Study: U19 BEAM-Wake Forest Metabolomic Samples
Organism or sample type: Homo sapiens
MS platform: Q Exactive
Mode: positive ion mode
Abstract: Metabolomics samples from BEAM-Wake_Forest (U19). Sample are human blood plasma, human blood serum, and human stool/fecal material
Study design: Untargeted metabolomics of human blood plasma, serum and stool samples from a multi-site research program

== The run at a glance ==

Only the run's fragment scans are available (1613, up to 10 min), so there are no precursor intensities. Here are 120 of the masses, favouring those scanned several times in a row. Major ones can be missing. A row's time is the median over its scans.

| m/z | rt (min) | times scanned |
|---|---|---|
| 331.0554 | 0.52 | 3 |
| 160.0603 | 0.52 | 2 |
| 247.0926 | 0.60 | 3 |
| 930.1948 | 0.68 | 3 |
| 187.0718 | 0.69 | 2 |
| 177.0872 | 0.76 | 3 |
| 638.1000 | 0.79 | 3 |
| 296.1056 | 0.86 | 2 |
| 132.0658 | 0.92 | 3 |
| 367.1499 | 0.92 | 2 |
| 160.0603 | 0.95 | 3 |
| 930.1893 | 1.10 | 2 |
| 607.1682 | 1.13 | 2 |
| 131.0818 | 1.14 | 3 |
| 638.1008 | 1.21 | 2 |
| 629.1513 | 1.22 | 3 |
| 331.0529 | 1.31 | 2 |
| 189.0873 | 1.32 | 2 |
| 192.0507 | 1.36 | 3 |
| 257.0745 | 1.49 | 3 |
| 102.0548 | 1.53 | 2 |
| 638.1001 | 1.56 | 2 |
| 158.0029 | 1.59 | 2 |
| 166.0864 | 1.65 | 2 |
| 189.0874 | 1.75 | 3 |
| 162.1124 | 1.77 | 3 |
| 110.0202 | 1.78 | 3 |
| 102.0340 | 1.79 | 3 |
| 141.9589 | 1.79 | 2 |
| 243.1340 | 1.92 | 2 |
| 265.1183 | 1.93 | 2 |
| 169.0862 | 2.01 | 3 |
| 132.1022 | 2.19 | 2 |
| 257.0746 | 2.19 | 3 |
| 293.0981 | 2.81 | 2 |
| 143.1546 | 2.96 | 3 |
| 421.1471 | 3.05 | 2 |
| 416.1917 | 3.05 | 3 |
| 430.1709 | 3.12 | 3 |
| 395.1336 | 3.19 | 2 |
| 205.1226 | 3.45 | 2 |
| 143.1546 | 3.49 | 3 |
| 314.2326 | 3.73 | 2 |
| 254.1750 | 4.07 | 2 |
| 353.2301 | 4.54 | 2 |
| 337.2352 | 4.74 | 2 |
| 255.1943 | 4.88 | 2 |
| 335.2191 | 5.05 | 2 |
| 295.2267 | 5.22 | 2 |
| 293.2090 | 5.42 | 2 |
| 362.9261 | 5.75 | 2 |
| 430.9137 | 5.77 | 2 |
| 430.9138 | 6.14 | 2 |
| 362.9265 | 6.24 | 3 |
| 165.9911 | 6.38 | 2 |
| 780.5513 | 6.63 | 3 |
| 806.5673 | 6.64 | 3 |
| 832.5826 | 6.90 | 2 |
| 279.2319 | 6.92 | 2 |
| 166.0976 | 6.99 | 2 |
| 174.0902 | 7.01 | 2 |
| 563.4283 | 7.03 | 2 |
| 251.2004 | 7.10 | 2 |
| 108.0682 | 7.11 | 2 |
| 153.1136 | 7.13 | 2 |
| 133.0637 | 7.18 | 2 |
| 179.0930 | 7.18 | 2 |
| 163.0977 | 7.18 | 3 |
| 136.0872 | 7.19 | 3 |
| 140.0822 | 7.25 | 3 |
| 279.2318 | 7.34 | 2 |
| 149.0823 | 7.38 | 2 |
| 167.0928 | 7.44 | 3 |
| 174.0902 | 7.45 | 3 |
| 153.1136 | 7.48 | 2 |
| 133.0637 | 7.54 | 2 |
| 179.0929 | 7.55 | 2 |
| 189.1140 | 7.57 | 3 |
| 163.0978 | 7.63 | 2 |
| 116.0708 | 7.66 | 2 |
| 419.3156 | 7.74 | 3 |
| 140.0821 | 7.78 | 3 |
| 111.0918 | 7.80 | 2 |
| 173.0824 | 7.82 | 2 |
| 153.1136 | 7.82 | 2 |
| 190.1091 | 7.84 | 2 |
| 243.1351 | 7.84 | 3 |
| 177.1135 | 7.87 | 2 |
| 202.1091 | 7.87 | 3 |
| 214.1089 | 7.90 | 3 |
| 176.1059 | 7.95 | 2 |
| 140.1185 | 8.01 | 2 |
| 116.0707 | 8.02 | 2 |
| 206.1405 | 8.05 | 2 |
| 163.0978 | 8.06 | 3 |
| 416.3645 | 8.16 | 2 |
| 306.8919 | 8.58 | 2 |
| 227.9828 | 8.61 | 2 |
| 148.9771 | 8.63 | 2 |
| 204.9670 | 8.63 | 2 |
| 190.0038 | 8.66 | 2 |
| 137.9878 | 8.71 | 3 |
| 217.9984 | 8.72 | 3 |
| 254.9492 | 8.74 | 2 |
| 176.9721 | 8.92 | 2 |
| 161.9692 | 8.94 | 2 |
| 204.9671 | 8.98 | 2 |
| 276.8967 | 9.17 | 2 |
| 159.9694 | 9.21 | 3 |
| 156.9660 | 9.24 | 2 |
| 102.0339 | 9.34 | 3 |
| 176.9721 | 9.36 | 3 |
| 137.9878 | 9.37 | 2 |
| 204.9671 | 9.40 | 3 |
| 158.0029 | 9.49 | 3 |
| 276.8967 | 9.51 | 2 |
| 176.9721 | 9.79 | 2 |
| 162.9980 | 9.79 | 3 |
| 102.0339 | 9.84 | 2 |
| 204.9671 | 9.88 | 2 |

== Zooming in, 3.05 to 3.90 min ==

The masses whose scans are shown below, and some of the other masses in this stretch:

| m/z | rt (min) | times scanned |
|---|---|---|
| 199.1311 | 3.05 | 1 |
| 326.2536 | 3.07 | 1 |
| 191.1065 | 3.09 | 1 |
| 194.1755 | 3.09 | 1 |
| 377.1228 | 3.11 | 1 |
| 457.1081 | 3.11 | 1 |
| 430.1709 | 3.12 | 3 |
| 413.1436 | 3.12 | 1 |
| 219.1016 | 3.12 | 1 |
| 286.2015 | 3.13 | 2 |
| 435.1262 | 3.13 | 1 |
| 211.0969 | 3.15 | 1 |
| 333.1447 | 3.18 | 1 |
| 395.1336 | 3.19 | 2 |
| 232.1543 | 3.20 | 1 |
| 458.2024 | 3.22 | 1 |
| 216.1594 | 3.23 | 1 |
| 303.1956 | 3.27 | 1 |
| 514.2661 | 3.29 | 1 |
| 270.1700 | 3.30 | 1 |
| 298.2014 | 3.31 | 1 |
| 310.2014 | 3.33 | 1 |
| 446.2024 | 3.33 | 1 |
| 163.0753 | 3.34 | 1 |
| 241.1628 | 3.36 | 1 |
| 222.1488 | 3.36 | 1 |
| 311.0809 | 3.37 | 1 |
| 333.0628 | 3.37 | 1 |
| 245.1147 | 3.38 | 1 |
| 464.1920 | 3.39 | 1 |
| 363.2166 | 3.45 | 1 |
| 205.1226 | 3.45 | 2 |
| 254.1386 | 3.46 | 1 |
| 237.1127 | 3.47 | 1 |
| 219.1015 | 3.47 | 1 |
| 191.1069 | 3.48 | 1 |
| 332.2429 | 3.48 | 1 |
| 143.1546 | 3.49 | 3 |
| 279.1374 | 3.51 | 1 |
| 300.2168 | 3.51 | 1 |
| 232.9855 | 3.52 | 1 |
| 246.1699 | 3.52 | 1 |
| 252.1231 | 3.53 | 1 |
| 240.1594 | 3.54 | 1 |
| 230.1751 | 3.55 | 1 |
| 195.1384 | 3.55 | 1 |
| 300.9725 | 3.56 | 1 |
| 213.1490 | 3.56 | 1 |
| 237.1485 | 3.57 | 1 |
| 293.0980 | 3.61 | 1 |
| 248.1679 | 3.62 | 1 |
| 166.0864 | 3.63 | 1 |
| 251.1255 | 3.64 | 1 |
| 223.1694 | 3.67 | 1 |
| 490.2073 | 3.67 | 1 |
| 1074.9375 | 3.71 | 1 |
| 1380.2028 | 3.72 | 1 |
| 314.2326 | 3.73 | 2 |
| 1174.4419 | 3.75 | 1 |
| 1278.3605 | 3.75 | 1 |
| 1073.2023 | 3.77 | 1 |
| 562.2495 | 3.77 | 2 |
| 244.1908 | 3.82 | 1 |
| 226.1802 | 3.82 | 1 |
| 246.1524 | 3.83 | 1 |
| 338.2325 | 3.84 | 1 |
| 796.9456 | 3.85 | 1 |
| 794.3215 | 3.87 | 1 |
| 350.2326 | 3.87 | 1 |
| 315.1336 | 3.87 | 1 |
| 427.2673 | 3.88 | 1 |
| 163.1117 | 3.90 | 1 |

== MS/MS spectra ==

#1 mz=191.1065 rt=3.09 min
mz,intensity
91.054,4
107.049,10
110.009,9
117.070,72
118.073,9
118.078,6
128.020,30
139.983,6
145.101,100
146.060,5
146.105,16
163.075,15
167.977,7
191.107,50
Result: Assigned ions: 163.075 C10H11O2+, 145.101 C11H13+, 117.070 C9H9+, 107.049 C7H7O+. Ion formula C12H15O2+; adduct and structure open. Possibly formed in the source.

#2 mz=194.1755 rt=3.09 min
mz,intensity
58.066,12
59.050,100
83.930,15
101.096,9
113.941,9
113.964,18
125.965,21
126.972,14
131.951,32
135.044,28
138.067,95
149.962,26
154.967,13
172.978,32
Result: Assigned ions: 101.096 C6H13O+, 59.050 C3H7O+. C9H24NO3+; most likely C9H20O3 as [M+NH4]+. No structure assigned. Some main peaks are unassigned, so the spectrum may be mixed.

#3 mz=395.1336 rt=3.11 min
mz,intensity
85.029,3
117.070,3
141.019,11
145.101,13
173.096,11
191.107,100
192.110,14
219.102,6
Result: Fragments: 191.107 C12H15O2+, 145.101 C11H13+. Ion formula C19H23O9+; adduct and structure open.
Possible structures for C19H24O10 [M+H-H2O]+ (probability):
- 0.30 CC(Cc1ccc(C(C)C(=O)OC2OC(C(=O)O)C(O)C(O)C2O)cc1)C(=O)O
- 0.70 something else

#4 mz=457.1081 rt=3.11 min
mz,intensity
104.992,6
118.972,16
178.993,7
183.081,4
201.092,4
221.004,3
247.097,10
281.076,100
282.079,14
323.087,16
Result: Neutral losses: C6H8O6 to 281.076. Candidate ion formulas, none certain: C20H26O8PS+ 0.09.

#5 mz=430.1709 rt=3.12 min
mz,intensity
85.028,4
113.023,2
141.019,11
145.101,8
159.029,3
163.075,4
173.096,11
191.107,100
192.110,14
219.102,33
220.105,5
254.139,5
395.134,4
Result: Assigned product ions: 219.102 C13H15O3+, 191.107 C12H15O2+, 173.096 C12H13O+. C19H28NO10+; most likely C19H24O10 as [M+NH4]+. No structure assigned.
Possible structures for C19H24O10 [M+NH4]+ (probability):
- 0.14 CC(Cc1ccc(C(C)C(=O)OC2OC(C(=O)O)C(O)C(O)C2O)cc1)C(=O)O
- 0.04 CC(Cc1ccc(C(C)C(=O)O)cc1)C(=O)OC1OC(C(=O)O)C(O)C(O)C1O (in silico)
- 0.82 something else

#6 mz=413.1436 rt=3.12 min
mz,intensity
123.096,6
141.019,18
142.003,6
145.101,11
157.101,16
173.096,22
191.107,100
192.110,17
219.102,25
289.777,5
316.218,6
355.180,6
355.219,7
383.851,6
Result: Comes out with scan 5, and the two masses fit one molecule, C19H24O10, as [M+NH4]+ there and [M+H]+ here. That would make the ion C19H25O10+.
Possible structures for C19H24O10 [M+H]+ (probability):
- 0.10 CC(Cc1ccc(C(C)C(=O)OC2OC(C(=O)O)C(O)C(O)C2O)cc1)C(=O)O
- 0.90 something else

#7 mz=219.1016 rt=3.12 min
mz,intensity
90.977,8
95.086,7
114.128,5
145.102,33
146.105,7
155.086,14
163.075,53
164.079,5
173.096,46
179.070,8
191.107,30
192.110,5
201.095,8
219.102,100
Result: Fragment formulas: 173.096 C12H13O+, 163.075 C10H11O2+, 145.102 C11H13+. Ion formula C13H15O3+; adduct and structure open. Likely class: Phenylpropanoic acids.

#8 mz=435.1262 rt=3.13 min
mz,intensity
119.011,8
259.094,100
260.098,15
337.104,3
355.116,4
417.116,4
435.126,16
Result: Elutes with scan 5, and the two masses fit one molecule, C19H24O10, as [M+NH4]+ there and [M+Na]+ here. The ion is then C19H24NaO10+.

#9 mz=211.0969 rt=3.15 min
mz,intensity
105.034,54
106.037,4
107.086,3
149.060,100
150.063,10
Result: Assigned ions: 149.060 C9H9O2+, 105.034 C7H5O+. C11H15O4+; most likely C11H14O4 as [M+H]+. No structure assigned. Likely class: Benzene and substituted derivatives.
Possible structures for C11H14O4 [M+H]+ (probability):
- 0.60 2-(2-Hydroxyethoxy)ethyl benzoate, O=C(OCCOCCO)c1ccccc1
- 0.40 something else

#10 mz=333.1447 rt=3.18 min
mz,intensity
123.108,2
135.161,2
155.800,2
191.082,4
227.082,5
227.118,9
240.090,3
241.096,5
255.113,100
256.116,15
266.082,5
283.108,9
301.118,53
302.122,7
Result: Peaks explained: 301.118 C16H17N2O4+, 255.113 C15H15N2O2+. C17H21N2O5+; most likely C17H20N2O5 as [M+H]+. No structure assigned.

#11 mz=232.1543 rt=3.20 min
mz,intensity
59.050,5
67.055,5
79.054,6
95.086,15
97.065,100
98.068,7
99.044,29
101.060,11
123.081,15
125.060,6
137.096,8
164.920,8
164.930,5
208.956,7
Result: Peaks explained: 137.096 C9H13O+, 123.081 C8H11O+, 101.060 C5H9O2+, 99.044 C5H7O2+, 97.065 C6H9O+, 95.086 C7H11+. C11H22NO4+; most likely C11H18O4 as [M+NH4]+. No structure assigned.

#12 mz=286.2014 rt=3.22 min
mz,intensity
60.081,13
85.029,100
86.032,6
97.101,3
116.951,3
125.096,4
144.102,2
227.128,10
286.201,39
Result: Assigned product ions: 227.128 C12H19O4+, 125.096 C8H13O+, 85.029 C4H5O2+, 60.081 C3H10N+. Ion formula C15H28NO4+; adduct and structure open. Likely class: Fatty Acyls.

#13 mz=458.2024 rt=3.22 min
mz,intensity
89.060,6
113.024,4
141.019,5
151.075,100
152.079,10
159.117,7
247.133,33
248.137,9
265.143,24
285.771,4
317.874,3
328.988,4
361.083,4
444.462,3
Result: Fragments: 265.143 C15H21O4+, 247.133 C15H19O3+, 151.075 C9H11O2+. C21H32NO10+; most likely C21H28O10 as [M+NH4]+. No structure assigned. Likely class: Organooxygen compounds.
Possible structures for C21H28O10 [M+NH4]+ (probability):
- 0.45 gamma-CEHC glucuronide, Cc1c(OC2OC(C(=O)O)C(O)C(O)C2O)cc2c(c1C)OC(C)(CCC(=O)O)CC2
- 0.55 something else

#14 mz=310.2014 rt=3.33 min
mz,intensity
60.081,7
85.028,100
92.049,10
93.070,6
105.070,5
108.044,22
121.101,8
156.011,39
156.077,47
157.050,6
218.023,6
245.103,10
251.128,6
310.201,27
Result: Fragment formulas: 121.101 C9H13+, 108.044 C6H6NO+, 92.049 C6H6N+, 85.028 C4H5O2+. Lipid: CAR 10:3 (C17H27NO4, [M+H]+). The chain is known only by its carbons and double bonds.

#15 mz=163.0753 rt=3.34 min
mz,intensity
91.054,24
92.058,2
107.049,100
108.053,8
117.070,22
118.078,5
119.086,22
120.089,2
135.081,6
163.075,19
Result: Ion formula C10H11O2+; adduct and structure open. Possibly formed in the source.

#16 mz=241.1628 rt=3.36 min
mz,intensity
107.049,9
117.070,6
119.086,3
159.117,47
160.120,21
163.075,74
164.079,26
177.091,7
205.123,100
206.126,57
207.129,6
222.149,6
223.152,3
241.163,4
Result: Neutral losses: H2O + NH3 to 206.126. [M+NH4]+ of C13H18O3, probably 2-Hydroxyibuprofen, CC(C(=O)O)c1ccc(CC(C)(C)O)cc1. What was isolated is the M+1 isotope of that ion.

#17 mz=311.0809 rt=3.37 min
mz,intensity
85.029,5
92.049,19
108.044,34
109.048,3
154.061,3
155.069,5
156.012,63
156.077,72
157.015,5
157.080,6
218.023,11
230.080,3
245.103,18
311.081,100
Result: Level 2: Sulfadimethoxine | C12H14N4O4S | [M+H]+ | COc1cc(NS(=O)(=O)c2ccc(N)cc2)nc(OC)n1 Ambiguous: Sulfadoxine (COc1ncnc(NS(=O)(=O)c2ccc(N)cc2)c1OC) fits too. (Benzenoids / Benzene and substituted derivatives)

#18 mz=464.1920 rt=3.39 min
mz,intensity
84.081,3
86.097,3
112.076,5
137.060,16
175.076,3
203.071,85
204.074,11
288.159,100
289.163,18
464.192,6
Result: Fragment formulas: 288.159 C17H22NO3+, 203.071 C12H11O3+, 137.060 C8H9O2+, 112.076 C6H10NO+. C23H30NO9+; most likely C23H29NO9 as [M+H]+. No structure assigned. Likely class: Organooxygen compounds.
Possible structures for C23H29NO9 [M+H]+ (probability):
- 0.21 COc1cc(C=CC=CC(=O)N2CCCCC2)ccc1OC1OC(C(=O)O)C(O)C(O)C1O (in silico)
- 0.03 COc1ccc(C=CC=CC(=O)N2CCCCC2)cc1OC1OC(C(=O)O)C(O)C(O)C1O (in silico)
- 0.76 something else

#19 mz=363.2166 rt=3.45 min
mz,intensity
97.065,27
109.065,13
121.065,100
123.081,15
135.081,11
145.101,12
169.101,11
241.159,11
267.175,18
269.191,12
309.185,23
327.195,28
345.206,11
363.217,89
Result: Losses: H4O2 (two waters) to 327.195. C21H30O5, seen as [M+H]+. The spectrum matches Hydrocortisone, CC12CCC(=O)C=C1CCC1C2C(O)CC2(C)C1CCC2(O)C(=O)CO (MSI level 2). Regioisomers cannot be ruled out by MS2. Class: Lipids and lipid-like molecules / Steroids and steroid derivatives.

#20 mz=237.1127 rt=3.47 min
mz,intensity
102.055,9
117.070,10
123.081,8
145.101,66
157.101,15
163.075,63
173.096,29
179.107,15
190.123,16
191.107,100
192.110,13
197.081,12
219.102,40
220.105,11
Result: Neutral losses: H2O to 219.102, CH2O2 to 191.107, CH2O2 + H2O to 173.096. [M+H]+ of C13H16O4, probably Ibuprofen carboxy acid, CC(Cc1ccc(C(C)C(=O)O)cc1)C(=O)O.
Possible structures for C13H16O4 [M+H]+ (probability):
- 0.82 Ibuprofen carboxy acid, CC(Cc1ccc(C(C)C(=O)O)cc1)C(=O)O
- 0.18 something else

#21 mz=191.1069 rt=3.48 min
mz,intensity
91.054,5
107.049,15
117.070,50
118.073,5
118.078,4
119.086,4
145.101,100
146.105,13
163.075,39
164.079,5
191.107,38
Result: Peaks explained: 163.075 C10H11O2+, 145.101 C11H13+, 117.070 C9H9+, 107.049 C7H7O+. Ion formula C12H15O2+; adduct and structure open. Possibly formed in the source.

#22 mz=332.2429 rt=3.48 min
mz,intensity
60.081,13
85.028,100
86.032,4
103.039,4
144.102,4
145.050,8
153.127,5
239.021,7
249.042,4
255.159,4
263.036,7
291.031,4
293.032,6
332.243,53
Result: Assigned product ions: 153.127 C10H17O+, 145.050 C6H9O4+, 85.028 C4H5O2+, 60.081 C3H10N+. Lipid: CAR 10:0;O (C17H33NO5, [M+H]+). Only the carbons, unsaturation and extra oxygens of the chain are known.

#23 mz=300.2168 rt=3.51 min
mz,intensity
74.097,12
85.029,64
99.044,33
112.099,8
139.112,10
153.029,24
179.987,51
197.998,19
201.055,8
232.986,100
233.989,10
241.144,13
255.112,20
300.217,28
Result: Assigned product ions: 241.144 C13H21O4+, 99.044 C5H7O2+, 85.029 C4H5O2+, 74.097 C4H12N+. [M+H]+ of CAR 9:1, C16H29NO4 (rule-based lipid annotation). Double-bond position and branching are not determined.

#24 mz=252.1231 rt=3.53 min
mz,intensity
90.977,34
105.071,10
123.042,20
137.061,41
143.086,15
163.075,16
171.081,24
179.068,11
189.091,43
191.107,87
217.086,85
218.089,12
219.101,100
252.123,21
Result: Neutral losses: H2O + NH3 to 217.086. Fragments: 217.086 C13H13O3+, 191.107 C12H15O2+, 189.091 C12H13O2+, 137.061 C8H9O2+. C13H18NO4+; most likely C13H14O4 as [M+NH4]+. No structure assigned.

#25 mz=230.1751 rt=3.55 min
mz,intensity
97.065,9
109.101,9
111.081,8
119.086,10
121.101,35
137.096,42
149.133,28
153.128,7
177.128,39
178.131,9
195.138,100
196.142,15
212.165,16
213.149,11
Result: Fragments: 195.138 C12H19O2+, 177.128 C12H17O+, 137.096 C9H13O+. C12H24NO3+; most likely C12H20O3 as [M+NH4]+. No structure assigned. Likely class: Lactones.

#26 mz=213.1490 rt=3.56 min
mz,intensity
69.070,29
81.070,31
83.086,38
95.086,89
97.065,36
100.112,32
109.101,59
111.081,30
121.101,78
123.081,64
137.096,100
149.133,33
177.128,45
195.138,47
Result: Comes out with scan 25, and the two masses fit one molecule, C12H20O3, as [M+NH4]+ there and [M+H]+ here. So this ion is probably C12H21O3+.

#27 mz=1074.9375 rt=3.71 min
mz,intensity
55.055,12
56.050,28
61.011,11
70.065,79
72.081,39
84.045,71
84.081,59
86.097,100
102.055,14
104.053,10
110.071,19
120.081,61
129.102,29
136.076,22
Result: By mass alone: 120.081 C8H10N+, 86.097 C5H12N+, 84.081 C5H10N+, 84.045 C4H6NO+, 70.065 C4H8N+. Possible markers: 120.081 (phenylalanine immonium), 86.097 (leucine or isoleucine immonium), 84.081 (lysine or pipecolate immonium).

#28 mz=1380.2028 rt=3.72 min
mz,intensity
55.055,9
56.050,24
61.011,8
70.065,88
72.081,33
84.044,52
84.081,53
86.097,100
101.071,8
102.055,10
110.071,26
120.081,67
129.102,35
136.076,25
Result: By mass alone: 120.081 C8H10N+, 86.097 C5H12N+, 84.081 C5H10N+, 84.044 C4H6NO+, 70.065 C4H8N+. Possible markers: 120.081 (phenylalanine immonium), 86.097 (leucine or isoleucine immonium), 84.081 (lysine or pipecolate immonium).

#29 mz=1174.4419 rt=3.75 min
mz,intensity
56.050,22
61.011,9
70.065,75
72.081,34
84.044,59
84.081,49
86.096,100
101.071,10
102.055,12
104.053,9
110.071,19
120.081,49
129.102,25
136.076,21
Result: By mass alone: 120.081 C8H10N+, 86.096 C5H12N+, 84.081 C5H10N+, 84.044 C4H6NO+, 70.065 C4H8N+. Possible markers: 120.081 (phenylalanine immonium), 86.096 (leucine or isoleucine immonium), 84.081 (lysine or pipecolate immonium).

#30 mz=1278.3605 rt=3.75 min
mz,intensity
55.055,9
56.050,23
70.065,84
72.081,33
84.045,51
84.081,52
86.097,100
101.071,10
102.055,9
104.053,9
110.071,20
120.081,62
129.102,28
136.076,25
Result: By mass alone: 120.081 C8H10N+, 86.097 C5H12N+, 84.081 C5H10N+, 84.045 C4H6NO+, 70.065 C4H8N+. Possible markers: 120.081 (phenylalanine immonium), 86.097 (leucine or isoleucine immonium), 84.081 (lysine or pipecolate immonium).

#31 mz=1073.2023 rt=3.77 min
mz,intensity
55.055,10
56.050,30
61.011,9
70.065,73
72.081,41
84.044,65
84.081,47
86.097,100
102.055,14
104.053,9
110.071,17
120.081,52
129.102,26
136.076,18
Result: By mass alone: 120.081 C8H10N+, 86.097 C5H12N+, 84.081 C5H10N+, 84.044 C4H6NO+, 70.065 C4H8N+. Possible markers: 120.081 (phenylalanine immonium), 86.097 (leucine or isoleucine immonium), 84.081 (lysine or pipecolate immonium).

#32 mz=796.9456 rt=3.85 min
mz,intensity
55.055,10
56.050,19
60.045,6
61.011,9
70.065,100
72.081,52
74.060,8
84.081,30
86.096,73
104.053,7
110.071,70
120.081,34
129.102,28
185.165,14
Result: By mass alone: 120.081 C8H10N+, 110.071 C5H8N3+, 86.096 C5H12N+, 72.081 C4H10N+, 70.065 C4H8N+. Possible markers: 120.081 (phenylalanine immonium), 110.071 (histidine immonium), 86.096 (leucine or isoleucine immonium).

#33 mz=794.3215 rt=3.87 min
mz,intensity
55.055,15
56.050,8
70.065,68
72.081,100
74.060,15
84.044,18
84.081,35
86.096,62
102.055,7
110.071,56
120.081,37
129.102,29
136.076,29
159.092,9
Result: By mass alone: 120.081 C8H10N+, 110.071 C5H8N3+, 86.096 C5H12N+, 72.081 C4H10N+, 70.065 C4H8N+. Possible markers: 120.081 (phenylalanine immonium), 110.071 (histidine immonium), 86.096 (leucine or isoleucine immonium).

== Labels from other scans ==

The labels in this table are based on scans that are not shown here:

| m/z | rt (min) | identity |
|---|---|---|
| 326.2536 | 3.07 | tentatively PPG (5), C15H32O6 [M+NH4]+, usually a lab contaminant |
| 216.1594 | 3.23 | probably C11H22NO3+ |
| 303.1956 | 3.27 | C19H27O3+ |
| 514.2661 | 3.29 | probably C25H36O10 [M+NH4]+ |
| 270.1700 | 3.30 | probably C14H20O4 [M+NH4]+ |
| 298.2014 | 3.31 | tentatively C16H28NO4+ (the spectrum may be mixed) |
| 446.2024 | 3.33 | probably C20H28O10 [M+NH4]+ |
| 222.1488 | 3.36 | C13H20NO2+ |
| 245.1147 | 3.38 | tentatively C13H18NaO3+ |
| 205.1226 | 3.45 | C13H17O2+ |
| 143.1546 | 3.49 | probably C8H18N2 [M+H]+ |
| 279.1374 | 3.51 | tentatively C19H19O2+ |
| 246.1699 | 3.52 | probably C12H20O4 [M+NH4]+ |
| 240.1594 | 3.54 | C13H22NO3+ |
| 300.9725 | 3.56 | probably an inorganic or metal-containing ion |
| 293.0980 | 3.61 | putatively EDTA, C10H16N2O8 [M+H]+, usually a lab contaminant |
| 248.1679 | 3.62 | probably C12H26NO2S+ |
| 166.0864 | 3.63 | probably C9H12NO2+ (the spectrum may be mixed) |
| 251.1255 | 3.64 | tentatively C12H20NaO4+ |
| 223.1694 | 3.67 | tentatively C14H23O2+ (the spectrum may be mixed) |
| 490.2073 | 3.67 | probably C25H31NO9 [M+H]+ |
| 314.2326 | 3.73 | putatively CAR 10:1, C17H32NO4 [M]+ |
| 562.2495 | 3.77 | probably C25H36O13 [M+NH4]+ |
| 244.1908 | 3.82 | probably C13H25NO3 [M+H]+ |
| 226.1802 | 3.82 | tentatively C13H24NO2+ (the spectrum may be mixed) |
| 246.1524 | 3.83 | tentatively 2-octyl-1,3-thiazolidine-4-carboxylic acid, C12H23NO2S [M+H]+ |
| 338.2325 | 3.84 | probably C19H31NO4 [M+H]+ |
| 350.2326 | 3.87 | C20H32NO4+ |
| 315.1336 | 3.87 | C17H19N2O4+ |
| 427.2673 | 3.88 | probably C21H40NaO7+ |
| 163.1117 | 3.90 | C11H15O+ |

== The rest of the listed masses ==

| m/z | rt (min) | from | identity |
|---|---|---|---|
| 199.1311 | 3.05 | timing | probably [M+Na]+ of the molecule that gives 194.1755 (C9H20O3) |
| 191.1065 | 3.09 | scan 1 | C12H15O2+ |
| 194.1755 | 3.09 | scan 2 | probably C9H20O3 [M+NH4]+ (the spectrum may be mixed) |
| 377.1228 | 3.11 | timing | probably [M+H-2H2O]+ of the molecule that gives 430.1709 (C19H24O10) |
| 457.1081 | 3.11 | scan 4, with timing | probably [M+2Na-H]+ of the molecule that gives 430.1709 (C19H24O10) |
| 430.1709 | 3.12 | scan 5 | probably C19H24O10 [M+NH4]+ |
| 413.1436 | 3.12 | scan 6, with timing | probably [M+H]+ of the molecule that gives 430.1709 (C19H24O10) |
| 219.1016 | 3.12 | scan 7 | C13H15O3+ |
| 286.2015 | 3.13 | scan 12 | C15H28NO4+ |
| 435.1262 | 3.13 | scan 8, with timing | probably [M+Na]+ of the molecule that gives 430.1709 (C19H24O10) |
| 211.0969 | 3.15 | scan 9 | probably C11H14O4 [M+H]+ |
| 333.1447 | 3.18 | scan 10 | probably C17H20N2O5 [M+H]+ |
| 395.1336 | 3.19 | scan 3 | C19H23O9+ |
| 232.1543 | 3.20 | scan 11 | probably C11H18O4 [M+NH4]+ |
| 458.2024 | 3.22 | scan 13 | probably C21H28O10 [M+NH4]+ |
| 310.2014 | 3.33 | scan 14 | CAR 10:3, C17H27NO4 [M+H]+ |
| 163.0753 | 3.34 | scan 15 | C10H11O2+ |
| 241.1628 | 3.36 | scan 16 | perhaps an isotope peak of C13H22NO3+ |
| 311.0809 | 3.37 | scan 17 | putatively Sulfadimethoxine or an isomer, C12H14N4O4S [M+H]+, often an added standard |
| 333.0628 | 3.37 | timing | probably [M+Na]+ of the molecule that gives 311.0809 (putatively Sulfadimethoxine or an isomer), often an added standard |
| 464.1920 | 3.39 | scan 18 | probably C23H29NO9 [M+H]+ |
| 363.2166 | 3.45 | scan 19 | putatively Hydrocortisone, C21H30O5 [M+H]+ |
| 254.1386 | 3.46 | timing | probably [M+NH4]+ of the molecule that gives 237.1127 (likely Ibuprofen carboxy acid) |
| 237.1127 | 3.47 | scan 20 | likely Ibuprofen carboxy acid, C13H16O4 [M+H]+ |
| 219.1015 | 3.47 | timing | probably [M+H-H2O]+ of the molecule that gives 237.1127 (likely Ibuprofen carboxy acid) |
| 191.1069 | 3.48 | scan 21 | C12H15O2+ |
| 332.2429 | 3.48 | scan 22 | CAR 10:0;O, C17H33NO5 [M+H]+ |
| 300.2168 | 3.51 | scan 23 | CAR 9:1, C16H29NO4 [M+H]+ |
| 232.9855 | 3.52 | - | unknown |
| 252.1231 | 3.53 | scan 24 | probably C13H14O4 [M+NH4]+ |
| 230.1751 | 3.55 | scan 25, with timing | probably [M+NH4]+ of the molecule that gives 213.1490 (C12H20O3) |
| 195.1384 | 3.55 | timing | probably [M+H-H2O]+ of the molecule that gives 213.1490 (C12H20O3) |
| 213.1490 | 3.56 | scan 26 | probably C12H20O3 [M+H]+ |
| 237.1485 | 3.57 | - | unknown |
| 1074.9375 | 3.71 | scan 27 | unknown |
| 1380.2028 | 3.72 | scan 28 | unknown |
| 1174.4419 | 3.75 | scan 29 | unknown |
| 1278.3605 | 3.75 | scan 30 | unknown |
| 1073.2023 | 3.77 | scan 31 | unknown |
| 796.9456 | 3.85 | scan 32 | unknown |
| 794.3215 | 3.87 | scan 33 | unknown |

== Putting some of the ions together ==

- At 3.09 min, 2 masses probably come from one molecule, C9H20O3: 194.1755 [M+NH4]+ and 199.1311 [M+Na]+.
- At 3.12 min, 5 masses probably come from one molecule, C19H24O10: 430.1709 [M+NH4]+, 413.1436 [M+H]+, 435.1262 [M+Na]+, 377.1228 [M+H-2H2O]+ and 457.1081 [M+2Na-H]+.
- At 3.37 min, 2 masses probably come from one molecule, putatively Sulfadimethoxine or an isomer (C12H14N4O4S), often an added standard: 311.0809 [M+H]+ and 333.0628 [M+Na]+.
- At 3.47 min, 3 masses probably come from one molecule, likely Ibuprofen carboxy acid (C13H16O4): 237.1127 [M+H]+, 254.1386 [M+NH4]+ and 219.1015 [M+H-H2O]+.
- At 3.56 min, 3 masses probably come from one molecule, C12H20O3: 213.1490 [M+H]+, 230.1751 [M+NH4]+ and 195.1384 [M+H-H2O]+.